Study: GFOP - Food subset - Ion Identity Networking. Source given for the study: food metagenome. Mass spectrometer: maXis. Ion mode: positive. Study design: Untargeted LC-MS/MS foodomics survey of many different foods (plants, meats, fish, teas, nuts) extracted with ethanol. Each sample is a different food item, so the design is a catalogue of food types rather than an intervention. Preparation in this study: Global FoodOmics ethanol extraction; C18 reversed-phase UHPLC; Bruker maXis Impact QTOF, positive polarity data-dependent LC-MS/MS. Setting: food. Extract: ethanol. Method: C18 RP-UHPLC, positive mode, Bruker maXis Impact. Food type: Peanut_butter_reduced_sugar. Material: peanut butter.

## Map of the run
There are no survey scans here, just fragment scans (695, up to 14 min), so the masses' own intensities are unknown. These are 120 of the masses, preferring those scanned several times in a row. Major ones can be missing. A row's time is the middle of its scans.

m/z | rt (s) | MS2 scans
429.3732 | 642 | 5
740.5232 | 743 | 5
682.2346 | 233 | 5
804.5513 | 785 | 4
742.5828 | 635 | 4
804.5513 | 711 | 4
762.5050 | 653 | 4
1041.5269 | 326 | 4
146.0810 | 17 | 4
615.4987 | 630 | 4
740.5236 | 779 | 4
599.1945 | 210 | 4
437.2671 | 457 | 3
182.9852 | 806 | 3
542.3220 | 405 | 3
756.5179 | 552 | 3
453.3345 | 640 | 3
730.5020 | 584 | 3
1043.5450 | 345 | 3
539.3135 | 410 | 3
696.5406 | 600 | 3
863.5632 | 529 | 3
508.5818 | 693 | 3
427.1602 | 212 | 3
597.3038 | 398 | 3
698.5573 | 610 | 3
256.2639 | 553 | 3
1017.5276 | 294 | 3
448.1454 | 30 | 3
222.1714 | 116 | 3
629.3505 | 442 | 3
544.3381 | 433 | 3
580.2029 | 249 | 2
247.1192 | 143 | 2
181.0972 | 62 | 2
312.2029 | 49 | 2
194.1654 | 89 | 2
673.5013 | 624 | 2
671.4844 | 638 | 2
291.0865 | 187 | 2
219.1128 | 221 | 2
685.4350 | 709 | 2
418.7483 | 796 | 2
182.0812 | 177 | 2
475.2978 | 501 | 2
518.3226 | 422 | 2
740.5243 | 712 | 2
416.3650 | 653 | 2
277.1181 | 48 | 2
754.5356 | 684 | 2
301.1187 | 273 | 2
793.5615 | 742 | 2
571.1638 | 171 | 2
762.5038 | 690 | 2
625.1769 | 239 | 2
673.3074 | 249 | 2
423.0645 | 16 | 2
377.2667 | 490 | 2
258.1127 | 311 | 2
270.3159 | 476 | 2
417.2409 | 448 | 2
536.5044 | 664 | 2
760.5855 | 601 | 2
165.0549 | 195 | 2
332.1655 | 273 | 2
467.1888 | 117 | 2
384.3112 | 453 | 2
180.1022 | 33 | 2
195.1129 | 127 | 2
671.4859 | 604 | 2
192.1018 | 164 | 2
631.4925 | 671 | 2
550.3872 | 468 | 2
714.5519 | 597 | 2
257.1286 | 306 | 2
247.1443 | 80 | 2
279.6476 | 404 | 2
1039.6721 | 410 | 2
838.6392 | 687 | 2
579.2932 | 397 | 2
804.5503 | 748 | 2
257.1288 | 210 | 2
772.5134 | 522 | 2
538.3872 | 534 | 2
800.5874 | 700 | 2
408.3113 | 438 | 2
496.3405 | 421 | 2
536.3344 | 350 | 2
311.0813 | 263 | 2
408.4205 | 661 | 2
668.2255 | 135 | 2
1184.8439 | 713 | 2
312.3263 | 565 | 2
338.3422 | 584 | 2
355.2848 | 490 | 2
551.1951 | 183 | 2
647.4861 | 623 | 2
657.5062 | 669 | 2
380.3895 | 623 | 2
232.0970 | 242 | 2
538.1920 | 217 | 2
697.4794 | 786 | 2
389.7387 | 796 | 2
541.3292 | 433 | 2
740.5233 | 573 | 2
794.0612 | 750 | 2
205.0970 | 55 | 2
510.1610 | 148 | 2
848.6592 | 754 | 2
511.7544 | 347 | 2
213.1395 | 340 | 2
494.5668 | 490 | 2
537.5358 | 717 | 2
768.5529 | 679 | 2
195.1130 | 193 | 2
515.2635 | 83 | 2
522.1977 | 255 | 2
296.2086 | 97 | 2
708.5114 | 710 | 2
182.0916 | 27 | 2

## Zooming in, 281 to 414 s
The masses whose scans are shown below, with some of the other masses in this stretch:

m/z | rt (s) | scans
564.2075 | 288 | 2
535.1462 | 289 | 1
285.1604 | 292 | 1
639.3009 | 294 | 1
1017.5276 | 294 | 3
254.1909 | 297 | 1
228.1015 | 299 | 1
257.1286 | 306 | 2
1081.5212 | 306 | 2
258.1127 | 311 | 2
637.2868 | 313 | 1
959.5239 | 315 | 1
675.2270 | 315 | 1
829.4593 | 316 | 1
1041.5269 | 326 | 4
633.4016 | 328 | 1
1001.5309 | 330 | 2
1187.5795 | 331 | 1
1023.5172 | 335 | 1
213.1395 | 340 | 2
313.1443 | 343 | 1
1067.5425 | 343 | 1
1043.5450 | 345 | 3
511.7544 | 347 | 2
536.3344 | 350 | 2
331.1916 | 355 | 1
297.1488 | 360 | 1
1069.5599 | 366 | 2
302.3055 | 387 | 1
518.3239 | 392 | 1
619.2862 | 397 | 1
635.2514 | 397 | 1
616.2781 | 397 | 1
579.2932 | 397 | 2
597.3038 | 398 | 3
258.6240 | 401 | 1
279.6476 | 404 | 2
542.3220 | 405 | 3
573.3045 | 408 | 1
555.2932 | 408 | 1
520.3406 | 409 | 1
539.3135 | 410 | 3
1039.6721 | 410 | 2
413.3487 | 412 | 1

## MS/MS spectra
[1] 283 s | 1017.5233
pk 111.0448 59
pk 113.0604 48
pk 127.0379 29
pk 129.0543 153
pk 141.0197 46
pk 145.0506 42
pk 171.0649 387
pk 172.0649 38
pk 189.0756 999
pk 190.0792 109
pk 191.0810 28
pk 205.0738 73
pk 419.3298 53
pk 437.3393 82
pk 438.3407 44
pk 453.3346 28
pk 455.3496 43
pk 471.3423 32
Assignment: Ion formula C50H81O21+; adduct and structure open. Confidence 0.95.
Fragment ions:
455.3496: C30H47O3+
437.3393: C30H45O2+
419.3298: C30H43O+
189.0756: C8H13O5+
171.0649: C8H11O4+
129.0543: C6H9O3+
113.0604: C6H9O2+
111.0448: C6H7O2+

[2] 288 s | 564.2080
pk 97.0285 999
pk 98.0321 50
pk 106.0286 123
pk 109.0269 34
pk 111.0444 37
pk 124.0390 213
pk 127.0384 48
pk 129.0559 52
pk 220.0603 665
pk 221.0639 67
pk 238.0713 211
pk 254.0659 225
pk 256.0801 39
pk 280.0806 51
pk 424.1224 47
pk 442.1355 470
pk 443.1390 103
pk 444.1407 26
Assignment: Best ion formula, uncertain: C27H34NO12+. Confidence 0.62.
Fragment ions:
442.1355: C19H24NO11+
424.1224: C19H22NO10+
280.0806: C13H14NO6+
254.0659: C11H12NO6+
238.0713: C11H12NO5+
220.0603: C11H10NO4+
127.0384: C6H7O3+
124.0390: C6H6NO2+
106.0286: C6H4NO+
97.0285: C5H5O2+

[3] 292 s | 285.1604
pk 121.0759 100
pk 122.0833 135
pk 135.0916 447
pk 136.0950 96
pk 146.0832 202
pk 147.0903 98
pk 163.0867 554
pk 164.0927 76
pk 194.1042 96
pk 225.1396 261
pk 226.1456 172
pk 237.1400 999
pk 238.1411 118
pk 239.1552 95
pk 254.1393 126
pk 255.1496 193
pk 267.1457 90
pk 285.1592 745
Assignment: C17H21N2O2+; most likely C17H20N2O2 as [M+H]+. No structure assigned. Confidence 0.82.
Fragment ions:
285.1592: C17H21N2O2+ (precursor)
255.1496: C16H19N2O+ (loss of CH2O)
226.1456: C15H18N2+•
163.0867: C9H11N2O+
146.0832: C9H10N2+•
135.0916: C8H11N2+
122.0833: C7H10N2+•
121.0759: C7H9N2+

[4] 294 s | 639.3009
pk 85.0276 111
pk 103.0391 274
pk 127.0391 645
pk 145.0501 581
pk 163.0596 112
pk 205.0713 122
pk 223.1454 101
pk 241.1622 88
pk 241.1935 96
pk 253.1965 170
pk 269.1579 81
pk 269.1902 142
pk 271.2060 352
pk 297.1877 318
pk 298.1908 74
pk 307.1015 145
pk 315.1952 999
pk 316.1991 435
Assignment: Ion formula C32H47O13+; adduct and structure open. Confidence 0.93.
Fragment ions:
315.1952: C20H27O3+
307.1015: C12H19O9+
271.2060: C19H27O+
269.1902: C19H25O+
205.0713: C8H13O6+
163.0596: C6H11O5+
145.0501: C6H9O4+
127.0391: C6H7O3+
103.0391: C4H7O3+
85.0276: C4H5O2+

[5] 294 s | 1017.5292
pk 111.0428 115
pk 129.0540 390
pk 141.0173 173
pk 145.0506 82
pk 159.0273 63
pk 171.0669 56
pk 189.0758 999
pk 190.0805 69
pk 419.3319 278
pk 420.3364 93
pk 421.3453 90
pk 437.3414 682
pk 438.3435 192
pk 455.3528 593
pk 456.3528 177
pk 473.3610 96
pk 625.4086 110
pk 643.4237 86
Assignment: C50H81O21+; most likely C50H80O21 as [M+H]+. No structure assigned. Confidence 0.92.
Fragment ions:
643.4237: C31H63O13+
625.4086: C38H57O7+
473.3610: C30H49O4+
455.3528: C30H47O3+
437.3414: C30H45O2+
421.3453: C30H45O+
419.3319: C30H43O+
189.0758: C8H13O5+
141.0173: C6H5O4+
129.0540: C6H9O3+

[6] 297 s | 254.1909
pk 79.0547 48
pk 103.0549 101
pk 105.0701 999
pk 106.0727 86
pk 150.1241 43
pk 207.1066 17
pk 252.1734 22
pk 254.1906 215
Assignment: Ion formula C18H24N+; adduct and structure open. Confidence 0.99.
Fragment ions:
254.1906: C18H24N+ (precursor)
105.0701: C8H9+
103.0549: C8H7+
79.0547: C6H7+

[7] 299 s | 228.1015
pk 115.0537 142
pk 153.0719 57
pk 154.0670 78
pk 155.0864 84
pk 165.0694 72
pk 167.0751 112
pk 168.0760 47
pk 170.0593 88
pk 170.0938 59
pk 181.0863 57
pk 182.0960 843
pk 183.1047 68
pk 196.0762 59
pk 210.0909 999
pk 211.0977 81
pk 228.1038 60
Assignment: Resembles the [M+H]+ spectrum of 2-hydroxy-1-phenyl-5,6,7,8-tetrahydropyrrolizin-3-one (O=C1C(=O)N2CCCC2C1c1ccccc1, m/z 216.1019); the precursor differs by +C. 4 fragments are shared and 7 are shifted. Ion C14H14NO2+, neutral C14H13NO2. The link is tentative.
Fragment ions:
228.1038: C14H14NO2+ (precursor)
210.0909: C14H12NO+ (loss of H2O)
196.0762: C13H10NO+ (loss of CH4O)
182.0960: C13H12N+ (loss of CH2O2)
170.0593: C11H8NO+ (loss of C3H6O)
165.0694: C13H9+ (loss of CH5NO2)
115.0537: C9H7+

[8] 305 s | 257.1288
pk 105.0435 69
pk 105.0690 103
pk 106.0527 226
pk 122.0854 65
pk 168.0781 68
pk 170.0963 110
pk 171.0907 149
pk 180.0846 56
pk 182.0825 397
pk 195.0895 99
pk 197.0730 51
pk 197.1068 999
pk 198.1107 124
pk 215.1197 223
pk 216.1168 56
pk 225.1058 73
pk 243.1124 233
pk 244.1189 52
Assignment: Mass differences fit C2H4O2 to 197.1068. Fragments with one fitting formula: 170.0963 C12H12N+.

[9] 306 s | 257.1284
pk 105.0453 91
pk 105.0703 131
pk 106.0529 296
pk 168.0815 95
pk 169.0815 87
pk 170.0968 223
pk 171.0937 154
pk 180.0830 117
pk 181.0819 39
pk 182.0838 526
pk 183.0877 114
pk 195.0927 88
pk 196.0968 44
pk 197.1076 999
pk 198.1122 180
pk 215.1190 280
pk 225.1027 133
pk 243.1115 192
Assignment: Ion formula C15H17N2O2+; adduct and structure open. Confidence 1.00.
Fragment ions:
225.1027: C14H13N2O+ (loss of CH4O)
197.1076: C13H13N2+ (loss of C2H4O2)
182.0838: C12H10N2+•
170.0968: C12H12N+ (loss of C3H5NO2)
168.0815: C12H10N+ (loss of C3H7NO2)
106.0529: C6H6N2+•
105.0703: C8H9+
105.0453: C6H5N2+

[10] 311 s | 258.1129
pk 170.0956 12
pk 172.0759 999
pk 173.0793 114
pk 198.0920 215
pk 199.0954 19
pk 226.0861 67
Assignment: Best ion formula, uncertain: C15H16NO3+. Confidence 0.58.
Fragment ions:
226.0861: C14H12NO2+ (loss of CH4O)
198.0920: C13H12NO+ (loss of C2H4O2)
172.0759: C11H10NO+ (loss of C4H6O2)

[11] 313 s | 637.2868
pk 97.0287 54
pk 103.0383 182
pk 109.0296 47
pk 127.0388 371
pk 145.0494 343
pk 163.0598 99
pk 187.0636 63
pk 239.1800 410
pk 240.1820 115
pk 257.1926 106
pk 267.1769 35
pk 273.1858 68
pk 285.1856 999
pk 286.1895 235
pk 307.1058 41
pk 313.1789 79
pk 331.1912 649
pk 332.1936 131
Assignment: Ion formula C32H45O13+; adduct and structure open. Confidence 0.95.
Fragment ions:
331.1912: C20H27O4+
313.1789: C20H25O3+
285.1856: C19H25O2+
273.1858: C18H25O2+
239.1800: C18H23+
163.0598: C6H11O5+
145.0494: C6H9O4+
127.0388: C6H7O3+
103.0383: C4H7O3+
97.0287: C5H5O2+

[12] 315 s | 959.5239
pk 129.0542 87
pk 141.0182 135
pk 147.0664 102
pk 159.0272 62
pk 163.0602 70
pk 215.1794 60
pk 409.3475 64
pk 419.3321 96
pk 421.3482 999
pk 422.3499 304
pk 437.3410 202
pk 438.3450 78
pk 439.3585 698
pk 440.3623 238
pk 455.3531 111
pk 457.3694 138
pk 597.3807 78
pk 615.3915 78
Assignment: Best ion formula, uncertain: C48H79O19+.

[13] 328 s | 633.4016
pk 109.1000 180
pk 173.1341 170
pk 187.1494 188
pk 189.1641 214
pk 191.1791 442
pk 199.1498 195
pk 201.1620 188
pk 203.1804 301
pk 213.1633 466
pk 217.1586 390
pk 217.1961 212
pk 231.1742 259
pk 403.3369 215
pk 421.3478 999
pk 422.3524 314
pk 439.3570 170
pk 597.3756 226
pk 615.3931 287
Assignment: C36H57O9+; most likely C36H56O9 as [M+H]+. No structure assigned. Confidence 0.79.
Fragment ions:
597.3756: C36H53O7+ (loss of 2 H2O)
439.3570: C30H47O2+
421.3478: C30H45O+
403.3369: C30H43+
231.1742: C16H23O+
217.1586: C15H21O+
213.1633: C16H21+
191.1791: C14H23+
189.1641: C14H21+

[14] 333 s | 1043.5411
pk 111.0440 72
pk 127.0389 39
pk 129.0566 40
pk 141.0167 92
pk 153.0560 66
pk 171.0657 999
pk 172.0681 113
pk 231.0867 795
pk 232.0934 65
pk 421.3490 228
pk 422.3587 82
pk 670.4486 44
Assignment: C52H83O21+; most likely C52H82O21 as [M+H]+. No structure assigned. Confidence 0.95.
Fragment ions:
231.0867: C10H15O6+
171.0657: C8H11O4+
111.0440: C6H7O2+

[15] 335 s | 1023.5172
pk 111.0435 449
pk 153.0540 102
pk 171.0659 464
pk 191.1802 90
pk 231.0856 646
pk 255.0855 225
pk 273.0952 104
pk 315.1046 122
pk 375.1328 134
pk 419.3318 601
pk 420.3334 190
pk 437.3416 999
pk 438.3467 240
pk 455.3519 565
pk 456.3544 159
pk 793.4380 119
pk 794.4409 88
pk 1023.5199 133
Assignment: Ion formula C52H79O20+; adduct and structure open. Confidence 0.91.
Fragment ions:
1023.5199: C52H79O20+ (precursor)
793.4380: C42H65O14+
455.3519: C30H47O3+
437.3416: C30H45O2+
419.3318: C30H43O+
255.0855: C12H15O6+
231.0856: C10H15O6+
191.1802: C14H23+
171.0659: C8H11O4+
153.0540: C8H9O3+
111.0435: C6H7O2+

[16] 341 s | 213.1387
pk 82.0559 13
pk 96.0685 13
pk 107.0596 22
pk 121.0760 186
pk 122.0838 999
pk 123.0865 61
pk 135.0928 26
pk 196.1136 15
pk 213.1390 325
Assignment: C14H17N2+; most likely C14H16N2 as [M+H]+. No structure assigned. Confidence 1.00.
Ranked candidates for C14H16N2 [M+H]+:
0.09 3,5-dimethyl-2-(2-phenylethyl)pyrazine, Cc1cnc(CCc2ccccc2)c(C)n1
0.03 2,5-dimethyl-3-(2-phenylethyl)pyrazine, Cc1cnc(C)c(CCc2ccccc2)n1 (in silico)
0.88 none of these
Fragment ions:
213.1390: C14H17N2+ (precursor)
122.0838: C7H10N2+•
121.0760: C7H9N2+ (loss of C7H8)

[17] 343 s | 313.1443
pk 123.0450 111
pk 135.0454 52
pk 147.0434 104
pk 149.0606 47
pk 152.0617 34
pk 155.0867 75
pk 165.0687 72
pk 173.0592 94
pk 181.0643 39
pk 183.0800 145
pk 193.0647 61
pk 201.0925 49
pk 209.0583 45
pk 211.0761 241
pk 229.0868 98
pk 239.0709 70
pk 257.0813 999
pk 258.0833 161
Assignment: Tentatively CC(C)=CCc1c(O)cc(C=Cc2ccc(O)c(O)c2)cc1O or a related isomer (C19H20O4, [M+H]+). Confidence 0.52.
Ranked candidates for C19H20O4 [M+H]+:
0.41 CC(C)=CCc1c(O)cc(C=Cc2ccc(O)c(O)c2)cc1O
0.05 4'-Prenyloxyresveratrol, CC(C)=CCc1c(O)cc(C=Cc2ccc(O)cc2O)cc1O
0.04 CC(C)=CCc1c(O)cc(O)cc1C=Cc1ccc(O)c(O)c1
0.50 none of these
Fragment ions:
257.0813: C15H13O4+ (loss of C4H8)
239.0709: C15H11O3+ (loss of C4H10O)
211.0761: C14H11O2+
193.0647: C14H9O+
183.0800: C13H11O+
173.0592: C11H9O2+
149.0606: C9H9O2+
147.0434: C9H7O2+

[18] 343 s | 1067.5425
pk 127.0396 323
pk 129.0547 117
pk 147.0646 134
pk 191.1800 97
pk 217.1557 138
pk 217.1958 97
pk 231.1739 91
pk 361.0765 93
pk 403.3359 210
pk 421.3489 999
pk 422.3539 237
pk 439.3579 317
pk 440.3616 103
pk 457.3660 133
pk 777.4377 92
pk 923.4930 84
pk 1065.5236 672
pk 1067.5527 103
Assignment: Fragments with one fitting formula: 129.0547 C6H9O3+, 127.0396 C6H7O3+.

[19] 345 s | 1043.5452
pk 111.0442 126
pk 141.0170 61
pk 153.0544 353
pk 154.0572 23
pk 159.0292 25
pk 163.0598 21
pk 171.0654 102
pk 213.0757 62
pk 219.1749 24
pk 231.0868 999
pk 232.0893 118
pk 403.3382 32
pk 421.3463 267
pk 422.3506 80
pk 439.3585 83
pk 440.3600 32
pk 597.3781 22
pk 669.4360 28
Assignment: Ion formula C52H83O21+; adduct and structure open. Confidence 0.95.
Fragment ions:
439.3585: C30H47O2+
421.3463: C30H45O+
231.0868: C10H15O6+
213.0757: C10H13O5+
171.0654: C8H11O4+
153.0544: C8H9O3+
111.0442: C6H7O2+

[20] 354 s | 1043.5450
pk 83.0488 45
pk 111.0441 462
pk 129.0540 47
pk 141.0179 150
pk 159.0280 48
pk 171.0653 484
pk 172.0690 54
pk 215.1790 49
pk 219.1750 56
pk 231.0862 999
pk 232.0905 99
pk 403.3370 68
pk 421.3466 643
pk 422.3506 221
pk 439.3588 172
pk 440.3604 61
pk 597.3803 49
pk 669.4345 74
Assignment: C52H83O21+; most likely C52H82O21 as [M+H]+. No structure assigned. Confidence 0.97.
Fragment ions:
669.4345: C40H61O8+
597.3803: C36H53O7+
421.3466: C30H45O+
403.3370: C30H43+
231.0862: C10H15O6+
219.1750: C15H23O+
215.1790: C16H23+
171.0653: C8H11O4+
159.0280: C6H7O5+
141.0179: C6H5O4+
129.0540: C6H9O3+
111.0441: C6H7O2+
83.0488: C5H7O+

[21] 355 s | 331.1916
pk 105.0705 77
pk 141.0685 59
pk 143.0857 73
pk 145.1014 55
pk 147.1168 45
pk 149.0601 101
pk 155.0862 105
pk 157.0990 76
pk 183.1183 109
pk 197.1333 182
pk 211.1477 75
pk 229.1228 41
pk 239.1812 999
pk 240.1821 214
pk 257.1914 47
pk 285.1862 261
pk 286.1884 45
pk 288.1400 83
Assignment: Mass differences fit CH2O2 to 285.1862. Fragments with one fitting formula: 145.1014 C11H13+, 143.0857 C11H11+.

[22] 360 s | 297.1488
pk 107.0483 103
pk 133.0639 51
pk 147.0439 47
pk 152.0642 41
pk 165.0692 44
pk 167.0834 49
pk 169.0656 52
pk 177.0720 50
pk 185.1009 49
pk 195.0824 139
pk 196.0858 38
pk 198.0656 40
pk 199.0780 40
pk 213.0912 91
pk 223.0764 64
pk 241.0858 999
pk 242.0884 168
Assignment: Best ion formula, uncertain: C19H21O3+. The call may need more than this one scan. Confidence 0.67.
Fragment ions:
241.0858: C15H13O3+ (loss of C4H8)
213.0912: C14H13O2+ (loss of C5H8O)
169.0656: C12H9O+
165.0692: C13H9+
147.0439: C9H7O2+
133.0639: C9H9O+
107.0483: C7H7O+

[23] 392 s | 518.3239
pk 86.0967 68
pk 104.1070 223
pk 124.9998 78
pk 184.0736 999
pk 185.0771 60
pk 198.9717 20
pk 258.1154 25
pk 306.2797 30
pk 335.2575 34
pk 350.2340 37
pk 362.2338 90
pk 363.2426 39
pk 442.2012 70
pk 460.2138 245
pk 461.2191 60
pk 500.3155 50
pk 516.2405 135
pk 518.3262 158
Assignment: Fragments are those of a lysophosphatidylcholine. Mass fits LPC 18:3, C26H48NO7P, as [M+H]+.
Fragment ions:
518.3262: C26H49NO7P+ (precursor)
184.0736: C5H15NO4P+
124.9998: C2H6O4P+
104.1070: C5H14NO+
86.0967: C5H12N+

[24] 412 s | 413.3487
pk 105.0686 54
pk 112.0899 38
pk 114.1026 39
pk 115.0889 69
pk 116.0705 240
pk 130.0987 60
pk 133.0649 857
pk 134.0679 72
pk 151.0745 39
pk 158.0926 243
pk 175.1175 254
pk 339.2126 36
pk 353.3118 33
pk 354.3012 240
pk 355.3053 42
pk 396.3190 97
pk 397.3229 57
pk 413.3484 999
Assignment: [M+H]+ of C22H44N4O3: C16:0 N-Acyl Arginine, CCCCCCCCCCCCCCCC(=O)NC(CCCN=C(N)N)C(=O)O, or an isomer much like it. Confidence 0.90.
Ranked candidates for C22H44N4O3 [M+H]+:
0.38 C16:0 N-Acyl Arginine, CCCCCCCCCCCCCCCC(=O)NC(CCCN=C(N)N)C(=O)O
0.62 none of these
Fragment ions:
413.3484: C22H45N4O3+ (precursor)
354.3012: C21H40NO3+ (loss of CH5N3)
158.0926: C6H12N3O2+
151.0745: C9H11O2+
133.0649: C9H9O+
116.0705: C5H10NO2+
114.1026: C5H12N3+

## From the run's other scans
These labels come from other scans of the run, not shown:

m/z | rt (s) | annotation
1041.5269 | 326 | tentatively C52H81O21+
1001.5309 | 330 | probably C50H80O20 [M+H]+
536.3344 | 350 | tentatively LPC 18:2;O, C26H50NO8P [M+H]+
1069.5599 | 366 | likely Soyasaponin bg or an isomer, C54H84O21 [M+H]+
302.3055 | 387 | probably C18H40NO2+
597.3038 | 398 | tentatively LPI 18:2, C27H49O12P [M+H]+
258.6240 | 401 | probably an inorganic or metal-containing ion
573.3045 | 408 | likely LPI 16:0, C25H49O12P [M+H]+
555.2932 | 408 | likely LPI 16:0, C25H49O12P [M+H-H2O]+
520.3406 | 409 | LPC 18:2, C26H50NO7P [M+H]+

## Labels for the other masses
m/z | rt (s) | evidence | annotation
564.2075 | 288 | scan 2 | tentatively C27H34NO12+
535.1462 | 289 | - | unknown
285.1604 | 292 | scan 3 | probably C17H20N2O2 [M+H]+
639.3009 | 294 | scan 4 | C32H47O13+
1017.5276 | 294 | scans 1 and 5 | probably C50H80O21 [M+H]+
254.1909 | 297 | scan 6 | C18H24N+
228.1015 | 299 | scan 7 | probably C14H13NO2 [M+H]+
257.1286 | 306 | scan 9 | C15H17N2O2+
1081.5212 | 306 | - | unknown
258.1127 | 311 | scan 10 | tentatively C15H16NO3+
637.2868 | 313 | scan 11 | C32H45O13+
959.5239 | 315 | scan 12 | tentatively C48H79O19+
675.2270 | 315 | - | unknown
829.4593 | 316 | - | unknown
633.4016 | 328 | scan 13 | probably C36H56O9 [M+H]+
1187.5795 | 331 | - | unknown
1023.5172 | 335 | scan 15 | C52H79O20+
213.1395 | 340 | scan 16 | probably C14H16N2 [M+H]+
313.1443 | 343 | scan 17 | tentatively CC(C)=CCc1c(O)cc(C=Cc2ccc(O)c(O)c2)cc1O or an isomer, C19H20O4 [M+H]+
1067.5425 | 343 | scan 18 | unknown
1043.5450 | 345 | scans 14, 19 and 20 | probably C52H82O21 [M+H]+
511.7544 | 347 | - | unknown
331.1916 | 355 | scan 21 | unknown
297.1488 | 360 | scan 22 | tentatively C19H21O3+
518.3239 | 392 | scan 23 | LPC 18:3, C26H48NO7P [M+H]+
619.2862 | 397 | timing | probably [M+Na]+ of the molecule that gives 597.3038 (tentatively LPI 18:2)
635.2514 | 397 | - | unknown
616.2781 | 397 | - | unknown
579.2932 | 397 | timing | probably [M+H-H2O]+ of the molecule that gives 597.3038 (tentatively LPI 18:2)
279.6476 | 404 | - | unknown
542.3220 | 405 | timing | probably [M+Na]+ of the molecule that gives 520.3406 (LPC 18:2)
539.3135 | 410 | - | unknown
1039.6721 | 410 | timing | probably [2M+H]+ of the molecule that gives 520.3406 (LPC 18:2)
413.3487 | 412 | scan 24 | C16:0 N-Acyl Arginine or an isomer, C22H44N4O3 [M+H]+

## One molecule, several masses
- At 398 s, 3 masses probably come from one molecule, tentatively LPI 18:2 (C27H49O12P): 597.3038 [M+H]+, 619.2862 [M+Na]+ and 579.2932 [M+H-H2O]+.
- At 409 s, 3 masses probably come from one molecule, LPC 18:2 (C26H50NO7P): 520.3406 [M+H]+, 542.3220 [M+Na]+ and 1039.6721 [2M+H]+.